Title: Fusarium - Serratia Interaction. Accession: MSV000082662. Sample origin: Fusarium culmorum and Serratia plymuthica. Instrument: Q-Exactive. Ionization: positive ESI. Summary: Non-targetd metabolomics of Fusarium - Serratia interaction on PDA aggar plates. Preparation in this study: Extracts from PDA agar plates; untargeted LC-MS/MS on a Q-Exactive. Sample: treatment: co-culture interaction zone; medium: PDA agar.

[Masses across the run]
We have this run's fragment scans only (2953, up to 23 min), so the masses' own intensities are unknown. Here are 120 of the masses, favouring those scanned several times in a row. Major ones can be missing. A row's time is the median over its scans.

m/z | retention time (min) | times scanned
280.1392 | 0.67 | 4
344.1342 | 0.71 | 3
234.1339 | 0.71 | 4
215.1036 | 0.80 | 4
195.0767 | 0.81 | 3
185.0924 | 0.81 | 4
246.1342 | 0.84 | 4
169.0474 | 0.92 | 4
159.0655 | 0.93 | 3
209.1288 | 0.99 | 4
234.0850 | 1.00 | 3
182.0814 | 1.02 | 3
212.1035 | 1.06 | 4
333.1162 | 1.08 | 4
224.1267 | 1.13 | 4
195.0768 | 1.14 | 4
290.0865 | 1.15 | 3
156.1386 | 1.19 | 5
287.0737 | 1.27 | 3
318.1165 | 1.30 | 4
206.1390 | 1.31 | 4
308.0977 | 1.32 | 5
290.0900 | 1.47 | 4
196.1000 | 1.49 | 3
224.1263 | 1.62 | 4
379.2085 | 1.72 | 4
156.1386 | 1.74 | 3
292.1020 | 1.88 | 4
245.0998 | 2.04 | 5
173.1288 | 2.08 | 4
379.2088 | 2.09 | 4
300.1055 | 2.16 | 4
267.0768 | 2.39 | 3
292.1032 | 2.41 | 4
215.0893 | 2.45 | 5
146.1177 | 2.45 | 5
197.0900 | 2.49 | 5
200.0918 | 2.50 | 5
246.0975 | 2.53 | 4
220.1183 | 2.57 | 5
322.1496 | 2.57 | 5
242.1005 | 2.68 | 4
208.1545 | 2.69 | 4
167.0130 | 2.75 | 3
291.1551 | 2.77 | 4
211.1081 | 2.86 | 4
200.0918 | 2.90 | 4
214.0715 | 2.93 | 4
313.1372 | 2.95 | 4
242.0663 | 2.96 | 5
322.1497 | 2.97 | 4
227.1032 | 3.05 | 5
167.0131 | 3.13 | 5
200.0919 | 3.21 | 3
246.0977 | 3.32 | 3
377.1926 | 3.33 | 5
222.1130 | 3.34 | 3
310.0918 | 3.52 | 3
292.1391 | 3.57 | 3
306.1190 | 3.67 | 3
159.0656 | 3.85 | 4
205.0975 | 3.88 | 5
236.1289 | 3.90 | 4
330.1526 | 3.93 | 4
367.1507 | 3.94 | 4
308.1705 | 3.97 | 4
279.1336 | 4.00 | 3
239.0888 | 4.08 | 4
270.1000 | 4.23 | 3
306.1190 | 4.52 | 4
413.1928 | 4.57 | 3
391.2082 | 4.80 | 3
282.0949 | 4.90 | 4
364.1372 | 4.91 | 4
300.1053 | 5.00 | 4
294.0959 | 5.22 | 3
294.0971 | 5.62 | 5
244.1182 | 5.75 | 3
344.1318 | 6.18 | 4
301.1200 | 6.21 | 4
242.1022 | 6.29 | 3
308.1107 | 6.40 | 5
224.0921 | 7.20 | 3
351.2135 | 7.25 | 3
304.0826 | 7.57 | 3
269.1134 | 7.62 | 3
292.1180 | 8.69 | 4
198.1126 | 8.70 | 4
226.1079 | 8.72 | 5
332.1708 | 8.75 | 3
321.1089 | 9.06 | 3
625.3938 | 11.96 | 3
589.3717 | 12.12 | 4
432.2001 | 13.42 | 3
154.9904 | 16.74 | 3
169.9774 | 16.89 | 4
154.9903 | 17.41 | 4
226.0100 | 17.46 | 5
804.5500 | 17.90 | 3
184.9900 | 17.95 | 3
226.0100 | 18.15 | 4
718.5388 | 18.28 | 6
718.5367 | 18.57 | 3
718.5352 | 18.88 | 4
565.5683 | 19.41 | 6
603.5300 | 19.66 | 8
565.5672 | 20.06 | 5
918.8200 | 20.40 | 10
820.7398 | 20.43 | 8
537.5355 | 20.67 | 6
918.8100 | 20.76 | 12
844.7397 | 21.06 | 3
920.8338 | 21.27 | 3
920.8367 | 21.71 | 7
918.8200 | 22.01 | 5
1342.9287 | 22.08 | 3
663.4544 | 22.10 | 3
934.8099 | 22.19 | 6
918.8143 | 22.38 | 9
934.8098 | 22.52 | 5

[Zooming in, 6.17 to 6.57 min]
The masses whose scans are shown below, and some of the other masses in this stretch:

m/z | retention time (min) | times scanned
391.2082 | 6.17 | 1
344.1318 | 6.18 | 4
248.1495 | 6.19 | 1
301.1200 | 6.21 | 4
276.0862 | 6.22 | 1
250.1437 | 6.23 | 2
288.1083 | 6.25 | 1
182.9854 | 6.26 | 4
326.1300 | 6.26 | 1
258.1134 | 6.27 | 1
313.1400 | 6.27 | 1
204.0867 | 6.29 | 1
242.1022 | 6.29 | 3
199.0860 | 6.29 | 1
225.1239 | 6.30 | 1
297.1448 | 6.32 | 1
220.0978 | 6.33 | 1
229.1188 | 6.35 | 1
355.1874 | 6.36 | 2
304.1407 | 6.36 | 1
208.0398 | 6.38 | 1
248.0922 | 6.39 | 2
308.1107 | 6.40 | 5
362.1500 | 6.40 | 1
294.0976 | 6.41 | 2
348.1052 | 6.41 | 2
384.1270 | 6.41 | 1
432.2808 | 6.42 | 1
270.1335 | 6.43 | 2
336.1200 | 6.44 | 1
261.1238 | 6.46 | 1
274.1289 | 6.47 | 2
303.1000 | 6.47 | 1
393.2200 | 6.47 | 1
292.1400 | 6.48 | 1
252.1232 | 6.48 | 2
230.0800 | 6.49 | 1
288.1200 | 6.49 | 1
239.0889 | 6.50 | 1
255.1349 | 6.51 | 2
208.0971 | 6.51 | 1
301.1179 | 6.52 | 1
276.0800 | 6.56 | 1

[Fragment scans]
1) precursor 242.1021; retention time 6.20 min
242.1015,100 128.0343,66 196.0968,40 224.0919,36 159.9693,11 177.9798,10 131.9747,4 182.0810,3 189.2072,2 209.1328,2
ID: The ion is C11H16NO5+. Class: Carboxylic acids and derivatives.
Assigned peaks: 128.0343: C5H6NO3+; 182.0810: C9H12NO3+ (C2H4O2 lost); 196.0968: C10H14NO3+ (CH2O2 lost); 224.0919: C11H14NO4+ (H2O lost); 242.1015: precursor

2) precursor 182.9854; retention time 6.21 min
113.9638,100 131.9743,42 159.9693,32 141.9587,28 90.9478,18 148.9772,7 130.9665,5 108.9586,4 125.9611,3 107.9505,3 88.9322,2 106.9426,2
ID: Likely inorganic or metal-containing ion.

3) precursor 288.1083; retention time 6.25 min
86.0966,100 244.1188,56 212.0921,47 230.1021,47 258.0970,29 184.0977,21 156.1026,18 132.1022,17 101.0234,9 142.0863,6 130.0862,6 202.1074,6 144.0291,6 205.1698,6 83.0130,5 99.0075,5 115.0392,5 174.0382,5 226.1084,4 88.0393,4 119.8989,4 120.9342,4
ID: The ion is C12H18NO7+. Class: Carboxylic acids and derivatives.
Assigned peaks: 83.0130: C4H3O2+; 86.0966: C5H12N+; 99.0075: C4H3O3+; 101.0234: C4H5O3+; 115.0392: C5H7O3+; 130.0862: C6H12NO2+; 132.1022: C6H14NO2+; 142.0863: C7H12NO2+; 144.0291: C5H6NO4+; 156.1026: C8H14NO2+; 184.0977: C9H14NO3+; 202.1074: C9H16NO4+ (C3H2O3 lost); 212.0921: C10H14NO4+ (C2H4O3 lost); 226.1084: C11H16NO4+ (CH2O3 lost); 230.1021: C10H16NO5+ (C2H2O2 lost); 244.1188: C11H18NO5+ (CO2 lost); 258.0970: C11H16NO6+ (CH2O lost)

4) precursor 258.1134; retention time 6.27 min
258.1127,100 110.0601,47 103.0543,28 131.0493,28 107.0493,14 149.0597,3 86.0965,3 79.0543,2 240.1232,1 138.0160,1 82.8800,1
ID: The ion is C15H16NO3+.
Assigned peaks: 103.0543: C8H7+; 107.0493: C7H7O+; 110.0601: C6H8NO+; 131.0493: C9H7O+; 149.0597: C9H9O2+; 258.1127: precursor

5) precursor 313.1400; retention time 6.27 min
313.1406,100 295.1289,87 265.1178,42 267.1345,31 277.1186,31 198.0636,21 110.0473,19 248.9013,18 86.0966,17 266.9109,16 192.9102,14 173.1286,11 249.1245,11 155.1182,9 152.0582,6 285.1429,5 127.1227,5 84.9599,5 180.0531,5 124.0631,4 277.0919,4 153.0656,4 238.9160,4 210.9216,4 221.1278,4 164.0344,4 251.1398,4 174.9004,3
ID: Ion C14H21N2O6+, likely [M+H]+ of C14H20N2O6; structure open.
Assigned peaks: 86.0966: C5H12N+; 110.0473: C5H6N2O+•; 127.1227: C7H15N2+; 153.0656: C7H9N2O2+; 155.1182: C8H15N2O+; 164.0344: C8H6NO3+; 173.1286: C8H17N2O2+; 198.0636: C8H10N2O4+•; 221.1278: C12H17N2O2+ (C2H4O4 lost); 249.1245: C13H17N2O3+ (CH2O2 + H2O lost); 251.1398: C13H19N2O3+ (CH2O3 lost); 265.1178: C13H17N2O4+ (CH4O2 lost); 267.1345: C13H19N2O4+ (CH2O2 lost); 277.1186: C14H17N2O4+ (2 H2O lost); 295.1289: C14H19N2O5+ (H2O lost); 313.1406: precursor

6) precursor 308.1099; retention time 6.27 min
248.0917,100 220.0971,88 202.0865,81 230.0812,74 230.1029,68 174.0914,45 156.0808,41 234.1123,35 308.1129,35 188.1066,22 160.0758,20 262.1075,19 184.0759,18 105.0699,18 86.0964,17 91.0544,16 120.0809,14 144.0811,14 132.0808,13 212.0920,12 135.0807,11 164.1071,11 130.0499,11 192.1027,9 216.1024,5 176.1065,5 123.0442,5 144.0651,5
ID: Reads as calcium adduct ion (CaC7H23N3O6Na+).

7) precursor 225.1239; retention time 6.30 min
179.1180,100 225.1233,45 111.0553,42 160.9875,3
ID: Ion C11H17N2O3+, likely [M+H]+ of C11H16N2O3; structure open.
Assigned peaks: 111.0553: C5H7N2O+; 179.1180: C10H15N2O+ (CH2O2 lost); 225.1233: precursor

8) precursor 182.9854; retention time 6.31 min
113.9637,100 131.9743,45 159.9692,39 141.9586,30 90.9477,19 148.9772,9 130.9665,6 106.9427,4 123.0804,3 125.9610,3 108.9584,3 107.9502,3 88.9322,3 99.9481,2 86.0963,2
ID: Likely inorganic or metal-containing ion.

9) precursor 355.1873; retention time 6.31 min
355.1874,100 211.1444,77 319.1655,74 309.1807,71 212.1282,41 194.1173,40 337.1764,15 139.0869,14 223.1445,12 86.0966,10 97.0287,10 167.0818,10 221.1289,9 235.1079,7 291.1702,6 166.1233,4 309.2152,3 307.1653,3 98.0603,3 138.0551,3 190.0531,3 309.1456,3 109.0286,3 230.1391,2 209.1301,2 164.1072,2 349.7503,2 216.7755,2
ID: Ion C17H27N2O6+, likely [M+H]+ of C17H26N2O6; structure open.
Candidates for C17H26N2O6 [M+H]+, with the chance of each: CC(C)CC1C(=O)N2CCCC2C2(O)OC(C(=O)O)(C(C)C)C(=O)N12, p=0.27; other, p=0.73
Assigned peaks: 86.0966: C5H12N+; 97.0287: C5H5O2+; 139.0869: C7H11N2O+; 166.1233: C10H16NO+; 167.0818: C8H11N2O2+; 194.1173: C11H16NO2+; 211.1444: C11H19N2O2+; 212.1282: C11H18NO3+; 221.1289: C12H17N2O2+; 223.1445: C12H19N2O2+; 235.1079: C12H15N2O3+; 291.1702: C16H23N2O3+ (CH2O2 + H2O lost); 307.1653: C16H23N2O4+ (CH4O2 lost); 309.1807: C16H25N2O4+ (CH2O2 lost); 319.1655: C17H23N2O4+ (2 H2O lost); 337.1764: C17H25N2O5+ (H2O lost); 355.1874: precursor

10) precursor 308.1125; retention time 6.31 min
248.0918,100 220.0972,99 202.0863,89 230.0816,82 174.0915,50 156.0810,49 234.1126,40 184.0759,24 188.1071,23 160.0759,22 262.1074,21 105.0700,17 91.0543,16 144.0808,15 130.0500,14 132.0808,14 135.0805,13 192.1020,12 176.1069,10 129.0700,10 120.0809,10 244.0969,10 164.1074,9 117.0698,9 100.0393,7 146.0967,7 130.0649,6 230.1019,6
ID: The ion is C15H18NO6+. Class: Carboxylic acids and derivatives.
Assigned peaks: 91.0543: C7H7+; 100.0393: C4H6NO2+; 105.0700: C8H9+; 117.0698: C9H9+; 120.0809: C8H10N+; 129.0700: C10H9+; 130.0500: C5H8NO3+; 130.0649: C9H8N+; 132.0808: C9H10N+; 135.0805: C9H11O+; 144.0808: C10H10N+; 146.0967: C10H12N+; 156.0810: C11H10N+; 160.0759: C10H10NO+; 164.1074: C10H14NO+; 174.0915: C11H12NO+; 176.1069: C11H14NO+; 184.0759: C12H10NO+; 188.1071: C12H14NO+; 192.1020: C11H14NO2+; 202.0863: C12H12NO2+; 220.0972: C12H14NO3+ (C3H4O3 lost); 230.0816: C13H12NO3+ (C2H6O3 lost); 234.1126: C13H16NO3+ (C2H2O3 lost); 244.0969: C14H14NO3+ (CH2O2 + H2O lost); 248.0918: C13H14NO4+ (C2H4O2 lost); 262.1074: C14H16NO4+ (CH2O2 lost)

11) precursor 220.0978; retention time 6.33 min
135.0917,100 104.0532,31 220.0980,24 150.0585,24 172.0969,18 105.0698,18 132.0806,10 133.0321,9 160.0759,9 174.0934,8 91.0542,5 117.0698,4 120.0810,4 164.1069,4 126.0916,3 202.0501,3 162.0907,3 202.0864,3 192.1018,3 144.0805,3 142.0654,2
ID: Best ion formula, uncertain: C12H14NO3+. The call may need more than this one scan. Much of the strong signal is not assigned to this ion.

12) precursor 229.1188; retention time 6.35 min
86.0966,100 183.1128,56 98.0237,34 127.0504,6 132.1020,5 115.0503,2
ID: Ion C10H17N2O4+, likely [M+H]+ of C10H16N2O4; structure open. Class: Carboxylic acids and derivatives.
Candidates for C10H16N2O4 [M+H]+, with the chance of each: CC(C)CC(NC(=O)C=CC(N)=O)C(=O)O (in silico), p=0.16; CCC(C)C(NC(=O)C=CC(N)=O)C(=O)O (in silico), p=0.05; other, p=0.79
Assigned peaks: 86.0966: C5H12N+; 98.0237: C4H4NO2+; 127.0504: C5H7N2O2+; 132.1020: C6H14NO2+ (C4H3NO2 lost); 183.1128: C9H15N2O2+ (CH2O2 lost)

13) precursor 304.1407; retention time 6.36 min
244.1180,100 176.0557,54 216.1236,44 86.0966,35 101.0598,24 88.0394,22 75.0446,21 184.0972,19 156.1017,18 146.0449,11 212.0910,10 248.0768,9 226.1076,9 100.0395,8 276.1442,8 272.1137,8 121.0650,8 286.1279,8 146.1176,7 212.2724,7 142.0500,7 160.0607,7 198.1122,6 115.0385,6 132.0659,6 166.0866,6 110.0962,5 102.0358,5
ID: Best ion formula, uncertain: C13H22NO7+.
Assigned peaks: 75.0446: C3H7O2+; 86.0966: C5H12N+; 88.0394: C3H6NO2+; 100.0395: C4H6NO2+; 101.0598: C5H9O2+; 110.0962: C7H12N+; 115.0385: C5H7O3+; 121.0650: C8H9O+; 132.0659: C5H10NO3+; 142.0500: C6H8NO3+; 146.0449: C5H8NO4+; 146.1176: C7H16NO2+; 156.1017: C8H14NO2+; 160.0607: C6H10NO4+; 166.0866: C9H12NO2+; 176.0557: C6H10NO5+; 184.0972: C9H14NO3+; 198.1122: C10H16NO3+; 212.0910: C10H14NO4+ (C3H8O3 lost); 216.1236: C10H18NO4+ (C3H4O3 lost); 226.1076: C11H16NO4+ (C2H6O3 lost); 244.1180: C11H18NO5+ (C2H4O2 lost); 248.0768: C9H14NO7+ (C4H8 lost); 272.1137: C12H18NO6+ (CH4O lost); 276.1442: C12H22NO6+ (CO lost); 286.1279: C13H20NO6+ (H2O lost)

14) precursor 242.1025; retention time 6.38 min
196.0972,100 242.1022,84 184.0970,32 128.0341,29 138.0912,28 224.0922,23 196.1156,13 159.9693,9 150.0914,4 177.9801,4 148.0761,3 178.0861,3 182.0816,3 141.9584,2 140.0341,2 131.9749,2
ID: Ion C11H16NO5+, likely [M+H]+ of C11H15NO5; structure open. Class: Carboxylic acids and derivatives.
Assigned peaks: 128.0341: C5H6NO3+; 138.0912: C8H12NO+; 184.0970: C9H14NO3+ (C2H2O2 lost); 196.0972: C10H14NO3+ (CH2O2 lost); 224.0922: C11H14NO4+ (H2O lost); 242.1022: precursor

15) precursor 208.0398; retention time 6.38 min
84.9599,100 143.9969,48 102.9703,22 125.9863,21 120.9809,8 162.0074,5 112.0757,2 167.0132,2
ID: Reads as calcium adduct ion (CaC7H10N3O2+).

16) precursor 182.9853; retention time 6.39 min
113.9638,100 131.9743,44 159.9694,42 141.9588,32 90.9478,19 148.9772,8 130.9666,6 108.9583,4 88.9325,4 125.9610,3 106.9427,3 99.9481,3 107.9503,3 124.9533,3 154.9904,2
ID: Reads as iron adduct ion (FeC5H7N2O2+).

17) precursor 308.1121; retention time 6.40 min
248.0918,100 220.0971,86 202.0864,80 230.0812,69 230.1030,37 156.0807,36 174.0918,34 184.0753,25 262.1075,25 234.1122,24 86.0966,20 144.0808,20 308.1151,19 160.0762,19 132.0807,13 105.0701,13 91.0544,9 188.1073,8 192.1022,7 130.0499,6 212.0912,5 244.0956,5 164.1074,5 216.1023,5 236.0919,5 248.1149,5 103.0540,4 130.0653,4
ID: Reads as calcium adduct ion (CaC7H23N3O6Na+).

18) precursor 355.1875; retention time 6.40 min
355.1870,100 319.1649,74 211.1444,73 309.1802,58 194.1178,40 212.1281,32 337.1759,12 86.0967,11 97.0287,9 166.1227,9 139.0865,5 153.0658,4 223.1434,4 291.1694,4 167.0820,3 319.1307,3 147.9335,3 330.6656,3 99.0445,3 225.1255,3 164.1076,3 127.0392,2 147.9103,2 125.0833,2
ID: Ion C17H27N2O6+, likely [M+H]+ of C17H26N2O6; structure open.
Candidates for C17H26N2O6 [M+H]+, with the chance of each: CC(C)CC1C(=O)N2CCCC2C2(O)OC(C(=O)O)(C(C)C)C(=O)N12, p=0.27; other, p=0.73
Assigned peaks: 86.0967: C5H12N+; 97.0287: C5H5O2+; 139.0865: C7H11N2O+; 153.0658: C7H9N2O2+; 166.1227: C10H16NO+; 167.0820: C8H11N2O2+; 194.1178: C11H16NO2+; 211.1444: C11H19N2O2+; 212.1281: C11H18NO3+; 223.1434: C12H19N2O2+; 291.1694: C16H23N2O3+ (CH2O2 + H2O lost); 309.1802: C16H25N2O4+ (CH2O2 lost); 319.1649: C17H23N2O4+ (2 H2O lost); 337.1759: C17H25N2O5+ (H2O lost); 355.1870: precursor

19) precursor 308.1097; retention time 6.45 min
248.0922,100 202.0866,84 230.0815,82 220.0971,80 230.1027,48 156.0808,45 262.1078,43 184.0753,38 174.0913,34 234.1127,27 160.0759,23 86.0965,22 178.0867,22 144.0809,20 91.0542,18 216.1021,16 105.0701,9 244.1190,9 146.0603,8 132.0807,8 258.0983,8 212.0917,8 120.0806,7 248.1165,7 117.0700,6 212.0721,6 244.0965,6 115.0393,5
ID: Reads as calcium adduct ion (CaC7H23N3O6Na+).

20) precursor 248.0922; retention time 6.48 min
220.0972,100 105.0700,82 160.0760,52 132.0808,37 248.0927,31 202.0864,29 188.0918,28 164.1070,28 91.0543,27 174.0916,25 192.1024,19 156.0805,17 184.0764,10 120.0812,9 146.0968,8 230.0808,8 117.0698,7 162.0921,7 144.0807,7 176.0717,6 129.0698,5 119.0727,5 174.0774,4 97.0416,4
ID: The ion is C13H14NO4+.
Assigned peaks: 91.0543: C7H7+; 105.0700: C8H9+; 117.0698: C9H9+; 120.0812: C8H10N+; 129.0698: C10H9+; 132.0808: C9H10N+; 144.0807: C10H10N+; 146.0968: C10H12N+; 156.0805: C11H10N+ (C2H4O4 lost); 160.0760: C10H10NO+ (C3H4O3 lost); 162.0921: C10H12NO+ (C3H2O3 lost); 164.1070: C10H14NO+ (C3O3 lost); 174.0916: C11H12NO+ (C2H2O3 lost); 176.0717: C10H10NO2+ (C3H4O2 lost); 184.0764: C12H10NO+ (CH2O2 + H2O lost); 192.1024: C11H14NO2+ (C2O2 lost); 202.0864: C12H12NO2+ (CH2O2 lost); 220.0972: C12H14NO3+ (CO lost); 230.0808: C13H12NO3+ (H2O lost); 248.0927: precursor

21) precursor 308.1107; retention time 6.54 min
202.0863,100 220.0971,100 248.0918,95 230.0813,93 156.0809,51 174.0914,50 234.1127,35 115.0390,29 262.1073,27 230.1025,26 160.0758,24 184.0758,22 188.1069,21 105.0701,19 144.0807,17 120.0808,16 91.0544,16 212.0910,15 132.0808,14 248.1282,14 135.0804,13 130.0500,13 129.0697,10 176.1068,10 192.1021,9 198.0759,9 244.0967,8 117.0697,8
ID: The ion is C15H18NO6+. Class: Carboxylic acids and derivatives.
Assigned peaks: 91.0544: C7H7+; 105.0701: C8H9+; 115.0390: C5H7O3+; 117.0697: C9H9+; 120.0808: C8H10N+; 129.0697: C10H9+; 130.0500: C5H8NO3+; 132.0808: C9H10N+; 135.0804: C9H11O+; 144.0807: C10H10N+; 156.0809: C11H10N+; 160.0758: C10H10NO+; 174.0914: C11H12NO+; 176.1068: C11H14NO+; 184.0758: C12H10NO+; 188.1069: C12H14NO+; 192.1021: C11H14NO2+; 198.0759: C9H12NO4+; 202.0863: C12H12NO2+; 212.0910: C10H14NO4+ (C5H4O2 lost); 220.0971: C12H14NO3+ (C3H4O3 lost); 230.0813: C13H12NO3+ (C2H6O3 lost); 234.1127: C13H16NO3+ (C2H2O3 lost); 244.0967: C14H14NO3+ (CH2O2 + H2O lost); 248.0918: C13H14NO4+ (C2H4O2 lost); 262.1073: C14H16NO4+ (CH2O2 lost)

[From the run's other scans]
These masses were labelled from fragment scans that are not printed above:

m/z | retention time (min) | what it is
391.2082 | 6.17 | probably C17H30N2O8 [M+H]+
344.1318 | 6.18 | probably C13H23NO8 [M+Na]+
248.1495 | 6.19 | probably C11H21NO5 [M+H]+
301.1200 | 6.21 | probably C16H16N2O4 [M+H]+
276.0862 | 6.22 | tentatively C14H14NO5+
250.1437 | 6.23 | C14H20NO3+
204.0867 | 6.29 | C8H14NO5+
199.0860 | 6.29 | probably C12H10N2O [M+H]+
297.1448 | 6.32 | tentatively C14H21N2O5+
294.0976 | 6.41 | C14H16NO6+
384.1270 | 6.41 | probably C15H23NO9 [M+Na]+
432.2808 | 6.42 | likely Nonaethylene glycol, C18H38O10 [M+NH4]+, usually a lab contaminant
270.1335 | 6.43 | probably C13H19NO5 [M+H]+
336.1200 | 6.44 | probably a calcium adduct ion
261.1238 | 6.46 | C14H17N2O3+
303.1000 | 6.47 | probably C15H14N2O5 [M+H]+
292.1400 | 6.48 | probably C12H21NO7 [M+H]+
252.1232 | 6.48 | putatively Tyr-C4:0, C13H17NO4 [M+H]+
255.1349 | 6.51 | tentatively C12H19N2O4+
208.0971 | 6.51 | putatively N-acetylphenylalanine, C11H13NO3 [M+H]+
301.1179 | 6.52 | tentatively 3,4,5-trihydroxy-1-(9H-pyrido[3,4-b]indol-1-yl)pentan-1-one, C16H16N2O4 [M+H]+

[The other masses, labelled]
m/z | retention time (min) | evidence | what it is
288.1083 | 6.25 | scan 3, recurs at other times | C12H18NO7+ (perhaps background, or a peak's tail)
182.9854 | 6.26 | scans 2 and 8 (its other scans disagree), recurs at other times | probably an inorganic or metal-containing ion (perhaps background, or a peak's tail)
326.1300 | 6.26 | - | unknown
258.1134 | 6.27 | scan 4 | C15H16NO3+
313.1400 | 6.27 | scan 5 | probably C14H20N2O6 [M+H]+
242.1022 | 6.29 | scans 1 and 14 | probably C11H15NO5 [M+H]+
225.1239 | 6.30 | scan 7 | probably C11H16N2O3 [M+H]+
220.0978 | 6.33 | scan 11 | tentatively C12H14NO3+ (the spectrum may be mixed)
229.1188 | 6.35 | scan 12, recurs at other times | probably C10H16N2O4 [M+H]+ (perhaps background, or a peak's tail)
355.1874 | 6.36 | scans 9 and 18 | probably C17H26N2O6 [M+H]+
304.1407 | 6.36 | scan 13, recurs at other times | tentatively C13H22NO7+ (perhaps background, or a peak's tail)
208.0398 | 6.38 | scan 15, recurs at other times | probably a calcium adduct ion (perhaps background, or a peak's tail)
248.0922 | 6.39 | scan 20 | C13H14NO4+
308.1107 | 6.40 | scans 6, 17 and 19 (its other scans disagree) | probably a calcium adduct ion
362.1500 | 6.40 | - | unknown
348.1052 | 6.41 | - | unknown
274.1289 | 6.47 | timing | probably [M+H-H2O]+ of the molecule that gives 292.1400 (C12H21NO7)
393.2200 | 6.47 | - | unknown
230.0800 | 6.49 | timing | probably [M+Na]+ of the molecule that gives 208.0971 (putatively N-acetylphenylalanine)
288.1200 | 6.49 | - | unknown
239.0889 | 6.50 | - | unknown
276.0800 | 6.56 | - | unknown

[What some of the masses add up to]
- At 6.48 min, 2 masses probably come from one molecule, C12H21NO7: 292.1400 [M+H]+ and 274.1289 [M+H-H2O]+.
- At 6.51 min, 2 masses probably come from one molecule, putatively N-acetylphenylalanine (C11H13NO3): 208.0971 [M+H]+ and 230.0800 [M+Na]+.